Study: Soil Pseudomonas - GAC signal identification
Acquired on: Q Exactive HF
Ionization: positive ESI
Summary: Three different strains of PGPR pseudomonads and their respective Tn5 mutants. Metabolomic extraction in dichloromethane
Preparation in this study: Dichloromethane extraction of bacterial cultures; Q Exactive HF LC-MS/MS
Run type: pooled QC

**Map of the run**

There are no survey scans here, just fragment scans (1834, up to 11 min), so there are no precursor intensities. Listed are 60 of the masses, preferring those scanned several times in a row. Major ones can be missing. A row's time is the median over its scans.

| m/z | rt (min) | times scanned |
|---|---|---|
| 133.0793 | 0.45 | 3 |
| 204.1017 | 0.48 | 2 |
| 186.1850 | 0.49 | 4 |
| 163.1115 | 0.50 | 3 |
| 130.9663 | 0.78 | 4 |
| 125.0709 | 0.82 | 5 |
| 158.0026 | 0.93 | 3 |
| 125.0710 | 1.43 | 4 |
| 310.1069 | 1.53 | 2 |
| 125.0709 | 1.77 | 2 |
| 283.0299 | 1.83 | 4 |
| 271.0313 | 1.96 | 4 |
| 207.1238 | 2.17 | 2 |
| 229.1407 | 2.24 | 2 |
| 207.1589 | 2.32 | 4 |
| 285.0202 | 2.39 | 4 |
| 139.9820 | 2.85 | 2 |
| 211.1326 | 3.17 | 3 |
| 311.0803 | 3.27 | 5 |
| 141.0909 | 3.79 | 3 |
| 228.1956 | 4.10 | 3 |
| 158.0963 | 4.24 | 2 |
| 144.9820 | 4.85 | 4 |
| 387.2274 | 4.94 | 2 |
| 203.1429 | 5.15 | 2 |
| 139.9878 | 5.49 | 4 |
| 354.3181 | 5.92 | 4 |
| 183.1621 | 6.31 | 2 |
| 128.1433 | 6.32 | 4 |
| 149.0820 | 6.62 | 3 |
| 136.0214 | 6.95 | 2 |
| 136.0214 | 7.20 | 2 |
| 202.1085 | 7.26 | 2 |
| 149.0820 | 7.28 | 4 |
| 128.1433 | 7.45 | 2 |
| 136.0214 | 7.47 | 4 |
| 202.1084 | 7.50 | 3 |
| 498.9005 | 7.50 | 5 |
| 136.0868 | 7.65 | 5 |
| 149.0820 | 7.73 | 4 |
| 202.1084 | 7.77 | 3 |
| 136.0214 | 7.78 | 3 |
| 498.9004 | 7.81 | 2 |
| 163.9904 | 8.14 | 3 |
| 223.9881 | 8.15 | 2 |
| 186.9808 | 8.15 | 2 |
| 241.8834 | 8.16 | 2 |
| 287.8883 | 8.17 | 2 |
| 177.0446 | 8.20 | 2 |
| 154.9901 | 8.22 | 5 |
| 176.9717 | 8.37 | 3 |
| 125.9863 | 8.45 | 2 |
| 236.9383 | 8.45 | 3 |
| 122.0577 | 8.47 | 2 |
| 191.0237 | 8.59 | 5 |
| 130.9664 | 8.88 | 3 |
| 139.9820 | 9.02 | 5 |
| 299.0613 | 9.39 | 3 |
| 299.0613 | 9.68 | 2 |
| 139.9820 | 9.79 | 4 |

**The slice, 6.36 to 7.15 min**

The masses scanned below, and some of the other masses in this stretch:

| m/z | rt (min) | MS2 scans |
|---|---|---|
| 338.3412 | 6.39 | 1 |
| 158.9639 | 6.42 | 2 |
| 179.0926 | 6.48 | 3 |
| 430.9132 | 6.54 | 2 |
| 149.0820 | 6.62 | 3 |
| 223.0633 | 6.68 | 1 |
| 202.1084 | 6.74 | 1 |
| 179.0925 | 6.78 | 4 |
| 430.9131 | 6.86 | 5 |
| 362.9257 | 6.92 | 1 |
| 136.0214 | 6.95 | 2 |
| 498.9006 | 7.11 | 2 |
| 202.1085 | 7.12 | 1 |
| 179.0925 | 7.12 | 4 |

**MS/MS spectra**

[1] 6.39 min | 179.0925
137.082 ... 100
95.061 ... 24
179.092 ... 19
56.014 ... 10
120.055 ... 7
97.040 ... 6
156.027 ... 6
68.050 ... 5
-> Ion formula C8H11N4O+; adduct and structure open. (p = 1.00).
Peak assignments:
179.092 = C8H11N4O+ precursor
137.082 = C6H9N4+ (C2H2O lost)
120.055 = C6H6N3+ (C2H5NO lost)
97.040 = C4H5N2O+ (C4H6N2 lost)
95.061 = C5H7N2+ (C3H4N2O lost)
68.050 = C4H6N+ (C4H5N3O lost)
56.014 = C2H2NO+ (C6H9N3 lost)

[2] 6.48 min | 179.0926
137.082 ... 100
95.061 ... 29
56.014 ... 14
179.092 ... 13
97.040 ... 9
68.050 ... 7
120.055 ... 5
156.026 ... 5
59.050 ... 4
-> Ion C8H11N4O+, likely [M+H]+ of C8H10N4O; structure open. (p = 0.88).
Peak assignments:
179.092 = C8H11N4O+ precursor
137.082 = C6H9N4+ (C2H2O lost)
120.055 = C6H6N3+ (C2H5NO lost)
97.040 = C4H5N2O+ (C4H6N2 lost)
95.061 = C5H7N2+ (C3H4N2O lost)
68.050 = C4H6N+ (C4H5N3O lost)
59.050 = C3H7O+ (C5H4N4 lost)
56.014 = C2H2NO+ (C6H9N3 lost)

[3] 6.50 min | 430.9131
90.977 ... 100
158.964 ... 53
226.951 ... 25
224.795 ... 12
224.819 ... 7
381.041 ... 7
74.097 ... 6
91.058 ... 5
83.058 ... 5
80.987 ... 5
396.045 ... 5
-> Reads as salt cluster ion. (p = 0.84)

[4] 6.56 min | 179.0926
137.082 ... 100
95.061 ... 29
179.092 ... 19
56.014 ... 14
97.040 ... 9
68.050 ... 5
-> Ion C8H11N4O+, likely [M+H]+ of C8H10N4O; structure open. (p = 0.89).
Peak assignments:
179.092 = C8H11N4O+ precursor
137.082 = C6H9N4+ (C2H2O lost)
97.040 = C4H5N2O+ (C4H6N2 lost)
95.061 = C5H7N2+ (C3H4N2O lost)
68.050 = C4H6N+ (C4H5N3O lost)
56.014 = C2H2NO+ (C6H9N3 lost)

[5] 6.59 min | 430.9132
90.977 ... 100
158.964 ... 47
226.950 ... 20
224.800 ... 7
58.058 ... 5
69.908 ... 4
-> Reads as salt cluster ion. (p = 0.84)

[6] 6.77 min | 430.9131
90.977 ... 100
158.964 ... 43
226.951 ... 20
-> Reads as salt cluster ion. (p = 0.84)

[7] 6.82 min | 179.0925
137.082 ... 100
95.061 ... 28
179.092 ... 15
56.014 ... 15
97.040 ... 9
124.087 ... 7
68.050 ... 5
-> Ion C8H11N4O+, likely [M+H]+ of C8H10N4O; structure open. (p = 0.89).
Peak assignments:
179.092 = C8H11N4O+ precursor
137.082 = C6H9N4+ (C2H2O lost)
124.087 = C6H10N3+ (C2HNO lost)
97.040 = C4H5N2O+ (C4H6N2 lost)
95.061 = C5H7N2+ (C3H4N2O lost)
68.050 = C4H6N+ (C4H5N3O lost)
56.014 = C2H2NO+ (C6H9N3 lost)

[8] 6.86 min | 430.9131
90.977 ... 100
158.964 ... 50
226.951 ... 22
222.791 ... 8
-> Reads as salt cluster ion. (p = 0.84)

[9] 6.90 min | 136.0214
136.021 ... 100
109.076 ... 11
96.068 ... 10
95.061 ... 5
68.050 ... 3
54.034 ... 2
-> Ion formula probably C7H6NS+.

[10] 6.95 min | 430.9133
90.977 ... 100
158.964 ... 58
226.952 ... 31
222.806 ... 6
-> Reads as salt cluster ion. (p = 0.84)

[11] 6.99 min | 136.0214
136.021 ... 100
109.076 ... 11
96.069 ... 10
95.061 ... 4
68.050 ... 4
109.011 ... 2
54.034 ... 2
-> Ion formula probably C7H6NS+.

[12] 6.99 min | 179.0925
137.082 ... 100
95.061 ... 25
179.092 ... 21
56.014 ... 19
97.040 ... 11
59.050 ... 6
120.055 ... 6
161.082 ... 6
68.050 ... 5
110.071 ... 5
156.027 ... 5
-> Ion C8H11N4O+, likely [M+H]+ of C8H10N4O; structure open. (p = 0.89).
Peak assignments:
179.092 = C8H11N4O+ precursor
161.082 = C8H9N4+ (H2O lost)
137.082 = C6H9N4+ (C2H2O lost)
120.055 = C6H6N3+ (C2H5NO lost)
110.071 = C5H8N3+ (C3H3NO lost)
97.040 = C4H5N2O+ (C4H6N2 lost)
95.061 = C5H7N2+ (C3H4N2O lost)
68.050 = C4H6N+ (C4H5N3O lost)
59.050 = C3H7O+ (C5H4N4 lost)
56.014 = C2H2NO+ (C6H9N3 lost)

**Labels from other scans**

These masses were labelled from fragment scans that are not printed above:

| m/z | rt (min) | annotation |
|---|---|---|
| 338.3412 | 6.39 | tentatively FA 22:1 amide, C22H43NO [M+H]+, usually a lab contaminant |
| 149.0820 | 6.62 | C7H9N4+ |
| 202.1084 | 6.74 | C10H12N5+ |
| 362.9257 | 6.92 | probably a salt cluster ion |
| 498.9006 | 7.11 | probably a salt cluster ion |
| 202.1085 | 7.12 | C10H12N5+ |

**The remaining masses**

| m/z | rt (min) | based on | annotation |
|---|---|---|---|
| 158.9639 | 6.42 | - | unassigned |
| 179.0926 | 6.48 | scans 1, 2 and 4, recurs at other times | probably C8H10N4O [M+H]+ (perhaps background, or a peak's tail) |
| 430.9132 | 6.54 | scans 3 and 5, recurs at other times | probably a salt cluster ion (perhaps background, or a peak's tail) |
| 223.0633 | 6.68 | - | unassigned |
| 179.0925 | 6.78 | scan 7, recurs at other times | probably C8H10N4O [M+H]+ (perhaps background, or a peak's tail) |
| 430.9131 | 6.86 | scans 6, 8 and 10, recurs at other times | probably a salt cluster ion (perhaps background, or a peak's tail) |
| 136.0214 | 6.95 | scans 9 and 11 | tentatively C7H6NS+ |
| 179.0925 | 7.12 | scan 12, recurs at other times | probably C8H10N4O [M+H]+ (perhaps background, or a peak's tail) |